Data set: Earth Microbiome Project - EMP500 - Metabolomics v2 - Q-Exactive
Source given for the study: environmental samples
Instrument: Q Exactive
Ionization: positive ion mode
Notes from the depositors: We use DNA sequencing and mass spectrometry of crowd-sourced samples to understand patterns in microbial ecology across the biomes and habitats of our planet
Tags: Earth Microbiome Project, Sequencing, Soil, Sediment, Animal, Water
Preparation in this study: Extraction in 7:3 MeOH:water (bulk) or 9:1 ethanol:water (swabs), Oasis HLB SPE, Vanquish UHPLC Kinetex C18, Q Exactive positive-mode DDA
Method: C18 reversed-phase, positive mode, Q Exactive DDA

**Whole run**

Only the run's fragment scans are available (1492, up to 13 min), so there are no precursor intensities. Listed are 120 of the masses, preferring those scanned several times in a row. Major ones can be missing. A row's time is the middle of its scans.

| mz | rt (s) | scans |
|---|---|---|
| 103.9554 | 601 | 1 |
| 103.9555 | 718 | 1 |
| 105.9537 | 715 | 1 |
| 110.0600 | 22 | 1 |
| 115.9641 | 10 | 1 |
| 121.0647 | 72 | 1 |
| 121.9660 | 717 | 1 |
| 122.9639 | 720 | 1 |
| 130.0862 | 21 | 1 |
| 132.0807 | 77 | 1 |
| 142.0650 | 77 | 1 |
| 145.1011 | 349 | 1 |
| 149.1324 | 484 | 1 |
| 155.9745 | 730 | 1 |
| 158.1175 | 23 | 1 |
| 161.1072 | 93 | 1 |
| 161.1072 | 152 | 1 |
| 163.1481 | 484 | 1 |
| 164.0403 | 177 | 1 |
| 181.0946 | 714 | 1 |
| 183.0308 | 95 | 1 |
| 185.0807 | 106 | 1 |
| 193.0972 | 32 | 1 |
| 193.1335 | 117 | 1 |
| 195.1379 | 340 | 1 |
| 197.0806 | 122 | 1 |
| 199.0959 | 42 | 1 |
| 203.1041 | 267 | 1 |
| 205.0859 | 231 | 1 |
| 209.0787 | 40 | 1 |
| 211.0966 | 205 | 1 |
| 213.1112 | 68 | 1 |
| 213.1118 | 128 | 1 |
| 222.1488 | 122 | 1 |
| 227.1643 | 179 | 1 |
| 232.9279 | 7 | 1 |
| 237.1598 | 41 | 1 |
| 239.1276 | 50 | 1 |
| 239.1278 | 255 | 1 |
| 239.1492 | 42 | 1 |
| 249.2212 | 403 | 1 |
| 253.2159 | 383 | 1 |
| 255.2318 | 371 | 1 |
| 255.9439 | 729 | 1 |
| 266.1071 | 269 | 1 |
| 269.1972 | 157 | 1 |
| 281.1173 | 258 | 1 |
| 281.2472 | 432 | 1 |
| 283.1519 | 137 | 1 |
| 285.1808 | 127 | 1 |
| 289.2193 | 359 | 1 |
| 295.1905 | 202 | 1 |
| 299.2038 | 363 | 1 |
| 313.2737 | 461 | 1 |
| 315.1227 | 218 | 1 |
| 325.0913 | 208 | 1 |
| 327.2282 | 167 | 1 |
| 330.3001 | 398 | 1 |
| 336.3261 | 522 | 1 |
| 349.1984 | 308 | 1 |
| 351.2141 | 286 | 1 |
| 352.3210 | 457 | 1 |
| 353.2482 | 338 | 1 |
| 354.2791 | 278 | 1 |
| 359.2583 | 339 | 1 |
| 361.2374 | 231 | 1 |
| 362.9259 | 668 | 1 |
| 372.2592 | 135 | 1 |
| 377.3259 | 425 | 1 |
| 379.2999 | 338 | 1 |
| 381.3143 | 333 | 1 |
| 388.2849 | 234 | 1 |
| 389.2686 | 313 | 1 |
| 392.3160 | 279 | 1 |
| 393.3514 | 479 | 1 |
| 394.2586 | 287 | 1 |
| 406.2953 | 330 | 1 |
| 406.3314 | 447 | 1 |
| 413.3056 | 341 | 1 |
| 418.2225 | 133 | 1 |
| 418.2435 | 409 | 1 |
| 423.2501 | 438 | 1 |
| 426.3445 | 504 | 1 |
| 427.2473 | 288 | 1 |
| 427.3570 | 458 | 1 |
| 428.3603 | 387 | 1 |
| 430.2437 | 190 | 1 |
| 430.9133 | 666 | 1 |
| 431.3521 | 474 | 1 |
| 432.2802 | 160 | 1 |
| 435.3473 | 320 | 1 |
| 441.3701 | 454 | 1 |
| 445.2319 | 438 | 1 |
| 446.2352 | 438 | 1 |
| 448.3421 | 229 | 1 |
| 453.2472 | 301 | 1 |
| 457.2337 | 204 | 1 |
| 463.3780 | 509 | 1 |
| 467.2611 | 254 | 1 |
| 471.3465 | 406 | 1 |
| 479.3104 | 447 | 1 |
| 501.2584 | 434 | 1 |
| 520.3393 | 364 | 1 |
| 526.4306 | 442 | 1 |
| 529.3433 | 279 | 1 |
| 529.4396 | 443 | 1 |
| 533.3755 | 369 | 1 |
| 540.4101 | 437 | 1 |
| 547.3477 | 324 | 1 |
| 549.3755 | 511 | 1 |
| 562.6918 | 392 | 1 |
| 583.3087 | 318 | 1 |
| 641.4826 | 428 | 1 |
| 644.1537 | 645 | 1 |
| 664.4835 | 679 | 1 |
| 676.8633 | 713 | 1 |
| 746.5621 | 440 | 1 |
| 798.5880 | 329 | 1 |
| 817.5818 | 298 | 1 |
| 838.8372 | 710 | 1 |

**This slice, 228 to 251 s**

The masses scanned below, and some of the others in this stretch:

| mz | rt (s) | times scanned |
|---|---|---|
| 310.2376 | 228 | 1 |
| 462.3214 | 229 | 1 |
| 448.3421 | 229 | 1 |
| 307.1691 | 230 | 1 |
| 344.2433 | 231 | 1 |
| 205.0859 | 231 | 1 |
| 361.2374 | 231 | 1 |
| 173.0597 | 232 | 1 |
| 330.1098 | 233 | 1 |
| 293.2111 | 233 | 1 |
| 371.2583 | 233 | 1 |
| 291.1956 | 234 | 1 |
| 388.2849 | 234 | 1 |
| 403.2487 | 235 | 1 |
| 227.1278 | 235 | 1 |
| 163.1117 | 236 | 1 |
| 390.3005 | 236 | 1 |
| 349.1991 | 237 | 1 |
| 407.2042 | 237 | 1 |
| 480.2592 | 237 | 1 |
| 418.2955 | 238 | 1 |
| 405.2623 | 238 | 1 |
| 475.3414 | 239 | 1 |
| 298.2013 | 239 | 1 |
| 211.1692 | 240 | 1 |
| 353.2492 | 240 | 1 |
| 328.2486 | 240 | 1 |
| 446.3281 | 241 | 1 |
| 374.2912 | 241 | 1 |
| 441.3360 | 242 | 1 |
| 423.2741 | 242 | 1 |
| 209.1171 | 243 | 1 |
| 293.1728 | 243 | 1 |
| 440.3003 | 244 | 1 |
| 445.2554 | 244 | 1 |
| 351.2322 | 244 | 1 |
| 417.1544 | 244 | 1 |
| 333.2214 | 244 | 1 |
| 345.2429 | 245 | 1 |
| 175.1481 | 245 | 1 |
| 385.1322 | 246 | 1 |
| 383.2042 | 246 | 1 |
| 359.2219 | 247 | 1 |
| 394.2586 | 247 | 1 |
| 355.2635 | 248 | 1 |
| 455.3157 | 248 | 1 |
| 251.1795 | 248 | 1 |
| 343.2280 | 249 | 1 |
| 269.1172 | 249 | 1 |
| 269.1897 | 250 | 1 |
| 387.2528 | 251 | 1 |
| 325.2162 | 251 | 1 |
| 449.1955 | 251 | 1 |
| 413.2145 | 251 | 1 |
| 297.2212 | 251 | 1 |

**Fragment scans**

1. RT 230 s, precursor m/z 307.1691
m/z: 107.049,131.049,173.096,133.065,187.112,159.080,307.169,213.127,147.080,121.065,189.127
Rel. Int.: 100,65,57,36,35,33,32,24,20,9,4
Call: The ion is C21H23O2+. Confidence 0.98.
Peak assignments: 307.169 C21H23O2+ precursor; 213.127 C15H17O+; 189.127 C13H17O+; 187.112 C13H15O+; 173.096 C12H13O+; 159.080 C11H11O+; 147.080 C10H11O+; 133.065 C9H9O+; 131.049 C9H7O+; 121.065 C8H9O+; 107.049 C7H7O+

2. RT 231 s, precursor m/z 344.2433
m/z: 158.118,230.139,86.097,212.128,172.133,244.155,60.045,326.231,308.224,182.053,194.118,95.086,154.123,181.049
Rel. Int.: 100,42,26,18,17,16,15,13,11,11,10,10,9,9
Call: The ion is C18H34NO5+. Confidence 0.92.
Peak assignments: 244.155 C12H22NO4+; 230.139 C11H20NO4+; 212.128 C11H18NO3+; 181.049 C9H9O4+; 172.133 C9H18NO2+; 158.118 C8H16NO2+; 154.123 C9H16NO+; 95.086 C7H11+; 86.097 C5H12N+; 60.045 C2H6NO+

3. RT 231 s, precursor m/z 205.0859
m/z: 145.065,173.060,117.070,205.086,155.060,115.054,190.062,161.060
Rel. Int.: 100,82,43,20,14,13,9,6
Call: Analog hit: Sinapyl alcohol | COc1cc(C=CCO)cc(OC)c1O | [M+H-H2O]+ | delta +12.0000 | +C. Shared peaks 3, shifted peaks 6. That gives C12H13O3+.
Peak assignments: 205.086 C12H13O3+ precursor; 173.060 C11H9O2+; 161.060 C10H9O2+; 145.065 C10H9O+; 117.070 C9H9+; 115.054 C9H7+

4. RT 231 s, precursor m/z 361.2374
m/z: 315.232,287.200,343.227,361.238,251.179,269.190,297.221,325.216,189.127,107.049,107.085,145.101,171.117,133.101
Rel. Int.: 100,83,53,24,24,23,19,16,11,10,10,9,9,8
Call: Ion C22H33O4+, likely [M+H]+ of C22H32O4; structure open. Confidence 0.91.
Ranked candidates for C22H32O4 [M+H]+: CC(C(=O)O)C1CCC2C3CCC4CC5CCC4(C)C3(O5)C(=O)CC12C 9%; CC(C(=O)O)C1CCC2C3CCC4CC(=O)CCC4(C)C3C(=O)CC12C 6%; CC(C(=O)O)C1CCC2C3CCC4CC(O)CCC4(C)C3=CC(=O)C12C 5%; something else 80%
Peak assignments: 361.238 C22H33O4+ precursor; 343.227 C22H31O3+; 325.216 C22H29O2+; 315.232 C21H31O2+; 297.221 C21H29O+; 287.200 C19H27O2+; 269.190 C19H25O+; 251.179 C19H23+; 189.127 C13H17O+; 171.117 C13H15+; 107.085 C8H11+; 107.049 C7H7O+

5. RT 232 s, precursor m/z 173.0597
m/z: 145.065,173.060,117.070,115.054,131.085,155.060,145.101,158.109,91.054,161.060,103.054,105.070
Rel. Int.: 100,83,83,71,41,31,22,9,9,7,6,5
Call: The ion is C11H9O2+. Confidence 1.00.
Ranked candidates for C11H8O2 [M+H]+: Menadione, CC1=CC(=O)c2ccccc2C1=O 7%; 8-methylnaphthalene-1,2-dione, Cc1cccc2c1C(=O)C(=O)C=C2 5%; 6-methylnaphthalene-1,2-dione, Cc1ccc2c(c1)C=CC(=O)C2=O 3%; something else 85%
Peak assignments: 145.065 C10H9O+; 117.070 C9H9+; 115.054 C9H7+; 103.054 C8H7+; 91.054 C7H7+

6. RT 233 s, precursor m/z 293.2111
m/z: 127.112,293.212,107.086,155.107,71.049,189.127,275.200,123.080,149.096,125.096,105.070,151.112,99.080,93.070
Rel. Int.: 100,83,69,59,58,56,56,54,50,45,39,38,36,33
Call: The ion is C18H29O3+. Confidence 1.00.
Peak assignments: 293.212 C18H29O3+ precursor; 275.200 C18H27O2+; 189.127 C13H17O+; 155.107 C9H15O2+; 151.112 C10H15O+; 149.096 C10H13O+; 127.112 C8H15O+; 125.096 C8H13O+; 123.080 C8H11O+; 107.086 C8H11+; 105.070 C8H9+; 99.080 C6H11O+; 93.070 C7H9+; 71.049 C4H7O+

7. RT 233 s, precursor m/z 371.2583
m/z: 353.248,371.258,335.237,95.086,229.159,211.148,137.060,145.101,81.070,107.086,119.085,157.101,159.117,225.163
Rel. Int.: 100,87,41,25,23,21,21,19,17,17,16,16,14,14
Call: The ion is C24H35O3+. Confidence 1.00.
Peak assignments: 371.258 C24H35O3+ precursor; 353.248 C24H33O2+; 335.237 C24H31O+; 229.159 C16H21O+; 225.163 C17H21+; 211.148 C16H19+; 159.117 C12H15+; 157.101 C12H13+; 137.060 C8H9O2+; 119.085 C9H11+; 107.086 C8H11+; 95.086 C7H11+; 81.070 C6H9+

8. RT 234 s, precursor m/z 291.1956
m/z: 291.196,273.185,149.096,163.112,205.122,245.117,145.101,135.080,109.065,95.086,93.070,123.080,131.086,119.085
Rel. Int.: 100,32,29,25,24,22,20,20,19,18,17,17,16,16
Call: The ion is C18H27O3+. Confidence 1.00.
Peak assignments: 291.196 C18H27O3+ precursor; 273.185 C18H25O2+; 205.122 C13H17O2+; 163.112 C11H15O+; 149.096 C10H13O+; 135.080 C9H11O+; 131.086 C10H11+; 123.080 C8H11O+; 119.085 C9H11+; 109.065 C7H9O+; 95.086 C7H11+; 93.070 C7H9+

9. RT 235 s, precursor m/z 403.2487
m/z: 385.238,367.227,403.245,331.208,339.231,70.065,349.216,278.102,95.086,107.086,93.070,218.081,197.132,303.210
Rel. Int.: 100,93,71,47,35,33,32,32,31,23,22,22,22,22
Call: Neutral losses: H2O to 385.238, 2 H2O to 367.227. By mass alone: 107.086 C8H11+, 95.086 C7H11+, 93.070 C7H9+, 70.065 C4H8N+. Commonly read as 70.065 (proline immonium), though other structures fit.

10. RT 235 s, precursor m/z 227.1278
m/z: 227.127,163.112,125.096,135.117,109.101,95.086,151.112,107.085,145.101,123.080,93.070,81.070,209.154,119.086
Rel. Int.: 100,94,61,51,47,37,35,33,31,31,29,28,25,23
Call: Ion C12H19O4+, likely [M+H]+ of C12H18O4; structure open. Confidence 0.92.
Peak assignments: 227.127 C12H19O4+ precursor; 163.112 C11H15O+; 151.112 C10H15O+; 135.117 C10H15+; 125.096 C8H13O+; 123.080 C8H11O+; 119.086 C9H11+; 109.101 C8H13+; 107.085 C8H11+; 95.086 C7H11+; 93.070 C7H9+; 81.070 C6H9+

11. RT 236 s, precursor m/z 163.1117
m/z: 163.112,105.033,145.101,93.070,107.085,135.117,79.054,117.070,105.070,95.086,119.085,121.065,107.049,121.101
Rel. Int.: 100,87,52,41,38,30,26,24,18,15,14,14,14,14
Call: The ion is C11H15O+. Confidence 1.00.
Peak assignments: 163.112 C11H15O+ precursor; 135.117 C10H15+; 121.065 C8H9O+; 119.085 C9H11+; 117.070 C9H9+; 107.085 C8H11+; 107.049 C7H7O+; 105.070 C8H9+; 105.033 C7H5O+; 95.086 C7H11+; 93.070 C7H9+; 79.054 C6H7+

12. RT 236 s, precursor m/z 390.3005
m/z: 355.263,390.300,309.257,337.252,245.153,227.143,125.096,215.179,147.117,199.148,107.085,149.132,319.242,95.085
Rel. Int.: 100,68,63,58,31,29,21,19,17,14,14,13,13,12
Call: Ion formula probably C24H40NO3+. Confidence 0.80. Likely class: Steroids and steroid derivatives.
Peak assignments: 390.300 C24H40NO3+ precursor; 355.263 C24H35O2+; 337.252 C24H33O+; 319.242 C24H31+; 309.257 C23H33+; 245.153 C16H21O2+; 215.179 C16H23+; 199.148 C15H19+; 149.132 C11H17+; 125.096 C8H13O+; 107.085 C8H11+; 95.085 C7H11+

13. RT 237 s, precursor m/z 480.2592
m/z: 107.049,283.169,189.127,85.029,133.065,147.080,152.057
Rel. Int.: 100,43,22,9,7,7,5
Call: Putatively 2-[1,7-bis(4-hydroxyphenyl)heptan-3-yloxy]-6-(hydroxymethyl)oxane-3,4,5-triol (C25H34O8, [M+NH4]+): OCC1OC(OC(CCCCc2ccc(O)cc2)CCc2ccc(O)cc2)C(O)C(O)C1O Regioisomers cannot be ruled out by MS2.
Peak assignments: 283.169 C19H23O2+; 189.127 C13H17O+; 147.080 C10H11O+; 133.065 C9H9O+; 107.049 C7H7O+; 85.029 C4H5O2+

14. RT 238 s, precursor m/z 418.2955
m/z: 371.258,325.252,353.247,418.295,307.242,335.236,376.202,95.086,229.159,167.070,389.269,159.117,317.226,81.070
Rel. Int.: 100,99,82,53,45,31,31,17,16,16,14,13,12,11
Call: Ion formula probably C25H40NO4+. A better scan would help confirm this. Confidence 0.83.
Peak assignments: 418.295 C25H40NO4+ precursor; 389.269 C24H37O4+; 371.258 C24H35O3+; 353.247 C24H33O2+; 335.236 C24H31O+; 325.252 C23H33O+; 317.226 C24H29+; 307.242 C23H31+; 229.159 C16H21O+; 167.070 C9H11O3+; 159.117 C12H15+; 95.086 C7H11+; 81.070 C6H9+

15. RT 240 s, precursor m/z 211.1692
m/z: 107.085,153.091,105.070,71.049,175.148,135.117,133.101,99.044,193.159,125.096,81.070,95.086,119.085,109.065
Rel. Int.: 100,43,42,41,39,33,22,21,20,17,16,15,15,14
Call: Ion C13H23O2+, likely [M+H]+ of C13H22O2; structure open. Confidence 0.91.
Ranked candidates for C13H22O2 [M+H]+: CC(=O)CCC=C(C)CCC(=O)C(C)C (in silico) 9%; C=C1CCC(O)C(C)(C)C1CCC(C)=O 7%; 4-(4-hydroxy-2,6,6-trimethylcyclohexen-1-yl)butan-2-one, CC(=O)CCC1=C(C)CC(O)CC1(C)C 4%; something else 80%
Peak assignments: 193.159 C13H21O+; 175.148 C13H19+; 153.091 C9H13O2+; 135.117 C10H15+; 125.096 C8H13O+; 109.065 C7H9O+; 107.085 C8H11+; 105.070 C8H9+; 99.044 C5H7O2+; 95.086 C7H11+; 81.070 C6H9+; 71.049 C4H7O+

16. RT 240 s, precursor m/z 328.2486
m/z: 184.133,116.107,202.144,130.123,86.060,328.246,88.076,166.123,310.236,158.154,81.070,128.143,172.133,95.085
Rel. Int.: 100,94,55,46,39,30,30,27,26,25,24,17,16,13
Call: The ion is C18H34NO4+. Confidence 0.99.
Peak assignments: 328.246 C18H34NO4+ precursor; 202.144 C10H20NO3+; 184.133 C10H18NO2+; 172.133 C9H18NO2+; 166.123 C10H16NO+; 158.154 C9H20NO+; 130.123 C7H16NO+; 128.143 C8H18N+; 116.107 C6H14NO+; 95.085 C7H11+; 88.076 C4H10NO+; 86.060 C4H8NO+; 81.070 C6H9+

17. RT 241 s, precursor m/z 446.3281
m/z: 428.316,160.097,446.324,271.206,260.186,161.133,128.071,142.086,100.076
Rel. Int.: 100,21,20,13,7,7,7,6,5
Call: The ion is C27H44NO4+. Confidence 1.00. Likely class: Steroids and steroid derivatives.
Peak assignments: 446.324 C27H44NO4+ precursor; 428.316 C27H42NO3+; 271.206 C19H27O+; 260.186 C13H26NO4+; 161.133 C12H17+; 160.097 C7H14NO3+; 142.086 C7H12NO2+; 128.071 C6H10NO2+; 100.076 C5H10NO+

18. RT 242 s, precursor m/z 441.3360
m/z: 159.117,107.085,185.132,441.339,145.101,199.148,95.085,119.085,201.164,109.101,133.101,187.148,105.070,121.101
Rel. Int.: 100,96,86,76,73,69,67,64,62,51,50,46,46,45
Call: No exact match. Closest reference: 9-acetyl-17-hydroxy-10,14-dimethyl-20-oxahexacyclo[11.9.0.0<2,10>.0<4,9>.0<14, 19>.0<19,21>]docosane, CC(=O)C12CCCCC1CC1C3CC4OC45CC(O)CCC5(C)C3CCC12C ([M+H]+ 387.2894), shifted by +54.0470 (+C4H6). (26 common, 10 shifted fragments) Likely C29H44O3, observed as [M+H]+. The scaffold is a hypothesis.
Peak assignments: 441.339 C29H45O3+ precursor; 201.164 C15H21+; 199.148 C15H19+; 187.148 C14H19+; 185.132 C14H17+; 159.117 C12H15+; 119.085 C9H11+; 109.101 C8H13+; 107.085 C8H11+; 105.070 C8H9+; 95.085 C7H11+

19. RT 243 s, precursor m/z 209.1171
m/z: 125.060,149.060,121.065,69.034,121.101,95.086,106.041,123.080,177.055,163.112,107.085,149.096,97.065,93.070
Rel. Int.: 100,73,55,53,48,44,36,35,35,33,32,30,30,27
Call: The ion is C12H17O3+. Confidence 0.99.
Peak assignments: 163.112 C11H15O+; 149.096 C10H13O+; 149.060 C9H9O2+; 125.060 C7H9O2+; 123.080 C8H11O+; 121.065 C8H9O+; 107.085 C8H11+; 106.041 C7H6O+•; 97.065 C6H9O+; 95.086 C7H11+; 93.070 C7H9+; 69.034 C4H5O+

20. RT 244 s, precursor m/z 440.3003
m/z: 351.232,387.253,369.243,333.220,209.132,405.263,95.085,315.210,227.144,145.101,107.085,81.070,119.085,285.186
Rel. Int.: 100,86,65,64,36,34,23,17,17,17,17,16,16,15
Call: Ion C24H42NO6+, likely [M+NH4]+ of C24H38O6; structure open. Confidence 0.97.
Ranked candidates for C24H38O6 [M+NH4]+: CC(CCC(=O)O)C1CCC2C3C(=O)C(O)C4CC(O)CCC4(C)C3CC(O)C12C 15%; CC(CCC(=O)O)C1CCC2C3C(O)CC4CC(=O)C(O)CC4(C)C3CC(O)C12C 3%; something else 82%
Peak assignments: 405.263 C24H37O5+; 387.253 C24H35O4+; 369.243 C24H33O3+; 351.232 C24H31O2+; 227.144 C16H19O+; 209.132 C16H17+; 119.085 C9H11+; 107.085 C8H11+; 95.085 C7H11+; 81.070 C6H9+

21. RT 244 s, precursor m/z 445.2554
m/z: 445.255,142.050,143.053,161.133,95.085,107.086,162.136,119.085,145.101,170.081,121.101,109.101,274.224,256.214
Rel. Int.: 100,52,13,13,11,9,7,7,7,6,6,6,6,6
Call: Appears at about the same time as scan 20, and the two masses fit one molecule, C24H38O6, as [M+NH4]+ there and [M+Na]+ here. That would make the ion C24H38NaO6+.

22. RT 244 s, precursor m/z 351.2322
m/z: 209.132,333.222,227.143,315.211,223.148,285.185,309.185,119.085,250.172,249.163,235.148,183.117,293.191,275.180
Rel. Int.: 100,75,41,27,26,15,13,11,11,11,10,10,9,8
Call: Ion formula probably C24H31O2+. Confidence 0.73.
Peak assignments: 333.222 C24H29O+; 315.211 C24H27+; 309.185 C21H25O2+; 285.185 C19H25O2+; 275.180 C21H23+; 250.172 C19H22+•; 249.163 C19H21+; 235.148 C18H19+; 227.143 C16H19O+; 223.148 C17H19+; 209.132 C16H17+; 183.117 C14H15+; 119.085 C9H11+

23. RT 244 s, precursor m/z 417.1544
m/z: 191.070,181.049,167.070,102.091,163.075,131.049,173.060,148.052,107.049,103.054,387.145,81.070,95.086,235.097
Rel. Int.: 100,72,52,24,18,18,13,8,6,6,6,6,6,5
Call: Ion formula probably C22H25O8+. Confidence 0.62.
Peak assignments: 387.145 C21H23O7+; 235.097 C13H15O4+; 191.070 C11H11O3+; 181.049 C9H9O4+; 173.060 C11H9O2+; 167.070 C9H11O3+; 163.075 C10H11O2+; 131.049 C9H7O+; 107.049 C7H7O+; 103.054 C8H7+; 95.086 C7H11+; 81.070 C6H9+

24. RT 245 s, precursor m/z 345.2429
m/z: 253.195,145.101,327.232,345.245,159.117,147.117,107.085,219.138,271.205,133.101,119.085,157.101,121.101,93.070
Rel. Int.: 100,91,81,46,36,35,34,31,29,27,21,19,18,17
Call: The ion is C22H33O3+. Confidence 1.00.
Peak assignments: 345.245 C22H33O3+ precursor; 327.232 C22H31O2+; 271.205 C19H27O+; 253.195 C19H25+; 219.138 C14H19O2+; 159.117 C12H15+; 157.101 C12H13+; 119.085 C9H11+; 107.085 C8H11+; 93.070 C7H9+

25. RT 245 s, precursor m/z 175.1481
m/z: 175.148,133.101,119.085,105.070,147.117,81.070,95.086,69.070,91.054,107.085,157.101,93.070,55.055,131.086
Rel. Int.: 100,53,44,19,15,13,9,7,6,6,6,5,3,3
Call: The ion is C13H19+. Confidence 1.00.
Peak assignments: 175.148 C13H19+ precursor; 131.086 C10H11+; 119.085 C9H11+; 107.085 C8H11+; 105.070 C8H9+; 95.086 C7H11+; 93.070 C7H9+; 91.054 C7H7+; 81.070 C6H9+; 69.070 C5H9+; 55.055 C4H7+

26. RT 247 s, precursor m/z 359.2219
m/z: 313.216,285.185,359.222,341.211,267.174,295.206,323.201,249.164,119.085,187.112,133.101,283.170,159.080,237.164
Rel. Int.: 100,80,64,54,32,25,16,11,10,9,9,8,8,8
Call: The ion is C22H31O4+. Confidence 1.00.
Peak assignments: 359.222 C22H31O4+ precursor; 341.211 C22H29O3+; 323.201 C22H27O2+; 313.216 C21H29O2+; 295.206 C21H27O+; 285.185 C19H25O2+; 283.170 C19H23O2+; 267.174 C19H23O+; 249.164 C19H21+; 237.164 C18H21+; 187.112 C13H15O+; 159.080 C11H11O+; 119.085 C9H11+

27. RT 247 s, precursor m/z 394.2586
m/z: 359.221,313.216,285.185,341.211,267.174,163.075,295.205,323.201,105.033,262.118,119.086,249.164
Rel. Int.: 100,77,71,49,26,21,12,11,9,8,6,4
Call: The ion is C22H36NO5+. Confidence 1.00.
Peak assignments: 359.221 C22H31O4+; 341.211 C22H29O3+; 323.201 C22H27O2+; 313.216 C21H29O2+; 295.205 C21H27O+; 285.185 C19H25O2+; 267.174 C19H23O+; 249.164 C19H21+; 163.075 C10H11O2+; 119.086 C9H11+; 105.033 C7H5O+

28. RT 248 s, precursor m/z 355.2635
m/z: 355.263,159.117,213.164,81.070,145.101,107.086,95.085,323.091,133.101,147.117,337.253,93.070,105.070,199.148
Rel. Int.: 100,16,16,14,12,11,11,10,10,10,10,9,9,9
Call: The ion is C24H35O2+. Confidence 1.00. Likely class: Steroids and steroid derivatives.
Ranked candidates for C24H38O4 [M+H-2H2O]+: Apocholic acid, CC(CCC(=O)O)C1CCC2=C3CCC4CC(O)CCC4(C)C3CC(O)C21C 33%; CC(CCC(=O)O)C1CCC2C3C(O)CC4CCC=CC4(C)C3CC(O)C12C 11%; something else 56%
Peak assignments: 355.263 C24H35O2+ precursor; 337.253 C24H33O+; 213.164 C16H21+; 199.148 C15H19+; 159.117 C12H15+; 107.086 C8H11+; 105.070 C8H9+; 95.085 C7H11+; 93.070 C7H9+; 81.070 C6H9+

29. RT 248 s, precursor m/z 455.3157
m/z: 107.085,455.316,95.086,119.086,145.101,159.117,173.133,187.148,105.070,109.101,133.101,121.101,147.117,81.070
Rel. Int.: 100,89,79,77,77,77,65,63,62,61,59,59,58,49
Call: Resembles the [M+H-H2O]+ spectrum of enoxolone (CC1(C(=O)O)CCC2(C)CCC3(C)C(=CC(=O)C4C5(C)CCC(O)C(C)(C)C5CCC43C)C2C1, m/z 453.3363); the precursor differs by +O -CH2. 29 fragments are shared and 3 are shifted. Ion formula C29H43O4+. The scaffold is a hypothesis.
Peak assignments: 455.316 C29H43O4+ precursor; 187.148 C14H19+; 173.133 C13H17+; 159.117 C12H15+; 119.086 C9H11+; 109.101 C8H13+; 107.085 C8H11+; 105.070 C8H9+; 95.086 C7H11+; 81.070 C6H9+

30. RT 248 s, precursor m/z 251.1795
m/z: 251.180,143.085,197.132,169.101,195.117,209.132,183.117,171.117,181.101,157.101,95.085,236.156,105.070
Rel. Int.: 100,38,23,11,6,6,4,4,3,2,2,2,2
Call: The ion is C19H23+. Confidence 0.98.
Peak assignments: 251.180 C19H23+ precursor; 209.132 C16H17+; 197.132 C15H17+; 195.117 C15H15+; 183.117 C14H15+; 181.101 C14H13+; 171.117 C13H15+; 169.101 C13H13+; 157.101 C12H13+; 143.085 C11H11+; 105.070 C8H9+; 95.085 C7H11+

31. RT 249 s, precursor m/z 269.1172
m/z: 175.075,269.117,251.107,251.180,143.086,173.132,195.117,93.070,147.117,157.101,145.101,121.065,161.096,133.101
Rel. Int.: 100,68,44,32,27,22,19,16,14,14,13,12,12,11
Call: The ion is C17H17O3+. Confidence 1.00.
Peak assignments: 269.117 C17H17O3+ precursor; 251.107 C17H15O2+; 195.117 C15H15+; 175.075 C11H11O2+; 161.096 C11H13O+; 157.101 C12H13+; 143.086 C11H11+; 121.065 C8H9O+; 93.070 C7H9+

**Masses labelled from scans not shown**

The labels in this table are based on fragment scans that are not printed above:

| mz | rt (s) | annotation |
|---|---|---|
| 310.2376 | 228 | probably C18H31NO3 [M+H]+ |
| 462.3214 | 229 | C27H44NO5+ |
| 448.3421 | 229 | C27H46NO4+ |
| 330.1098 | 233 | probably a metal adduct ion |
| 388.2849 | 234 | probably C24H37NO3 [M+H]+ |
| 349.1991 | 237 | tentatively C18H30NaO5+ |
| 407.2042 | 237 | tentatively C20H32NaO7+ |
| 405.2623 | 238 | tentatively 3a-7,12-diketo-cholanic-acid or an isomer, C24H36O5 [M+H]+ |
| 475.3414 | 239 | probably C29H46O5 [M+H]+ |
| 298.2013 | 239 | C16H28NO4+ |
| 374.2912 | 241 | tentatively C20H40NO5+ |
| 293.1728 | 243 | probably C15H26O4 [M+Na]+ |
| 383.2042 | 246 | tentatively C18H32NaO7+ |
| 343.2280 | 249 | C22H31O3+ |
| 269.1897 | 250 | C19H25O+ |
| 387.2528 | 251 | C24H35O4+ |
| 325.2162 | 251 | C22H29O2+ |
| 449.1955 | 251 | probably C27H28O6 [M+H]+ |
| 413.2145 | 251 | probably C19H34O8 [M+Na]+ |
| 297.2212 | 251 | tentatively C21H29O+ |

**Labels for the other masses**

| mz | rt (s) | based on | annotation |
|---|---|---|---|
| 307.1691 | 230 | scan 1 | C21H23O2+ |
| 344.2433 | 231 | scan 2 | C18H34NO5+ |
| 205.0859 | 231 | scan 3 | C12H13O3+ |
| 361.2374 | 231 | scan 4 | probably C22H32O4 [M+H]+ |
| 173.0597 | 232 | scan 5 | C11H9O2+ |
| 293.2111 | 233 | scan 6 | C18H29O3+ |
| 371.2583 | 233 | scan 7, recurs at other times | C24H35O3+ (perhaps background, or a peak's tail) |
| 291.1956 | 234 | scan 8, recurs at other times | C18H27O3+ (perhaps background, or a peak's tail) |
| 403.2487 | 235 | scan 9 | not assigned |
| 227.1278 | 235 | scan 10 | probably C12H18O4 [M+H]+ |
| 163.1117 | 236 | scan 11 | C11H15O+ |
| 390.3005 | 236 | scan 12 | tentatively C24H40NO3+ |
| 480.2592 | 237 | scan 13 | putatively 2-[1,7-bis(4-hydroxyphenyl)heptan-3-yloxy]-6-(hydroxymethyl)oxane-3,4,5-triol or an isomer, C25H34O8 [M+NH4]+ |
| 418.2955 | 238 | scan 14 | tentatively C25H40NO4+ |
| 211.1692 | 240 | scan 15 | probably C13H22O2 [M+H]+ |
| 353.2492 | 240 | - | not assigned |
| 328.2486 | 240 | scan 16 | C18H34NO4+ |
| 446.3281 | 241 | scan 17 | C27H44NO4+ |
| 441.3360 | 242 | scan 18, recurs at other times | probably C29H44O3 [M+H]+ (perhaps background, or a peak's tail) |
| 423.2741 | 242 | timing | probably [M+H]+ of the molecule that gives 440.3003 (C24H38O6) |
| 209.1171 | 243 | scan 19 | C12H17O3+ |
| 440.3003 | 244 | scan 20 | probably C24H38O6 [M+NH4]+ |
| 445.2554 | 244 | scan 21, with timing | probably [M+Na]+ of the molecule that gives 440.3003 (C24H38O6) |
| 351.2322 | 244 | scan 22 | tentatively C24H31O2+ |
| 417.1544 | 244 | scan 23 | tentatively C22H25O8+ |
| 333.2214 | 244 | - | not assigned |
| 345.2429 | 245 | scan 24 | C22H33O3+ |
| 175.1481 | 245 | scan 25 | C13H19+ |
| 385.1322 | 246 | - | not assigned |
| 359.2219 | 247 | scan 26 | C22H31O4+ |
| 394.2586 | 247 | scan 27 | C22H36NO5+ |
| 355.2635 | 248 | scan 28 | C24H35O2+ |
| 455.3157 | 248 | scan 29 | C29H43O4+ |
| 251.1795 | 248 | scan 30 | C19H23+ |
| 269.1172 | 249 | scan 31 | C17H17O3+ |

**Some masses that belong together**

- At 244 s, 3 masses probably come from one molecule, C24H38O6: 440.3003 [M+NH4]+, 423.2741 [M+H]+ and 445.2554 [M+Na]+.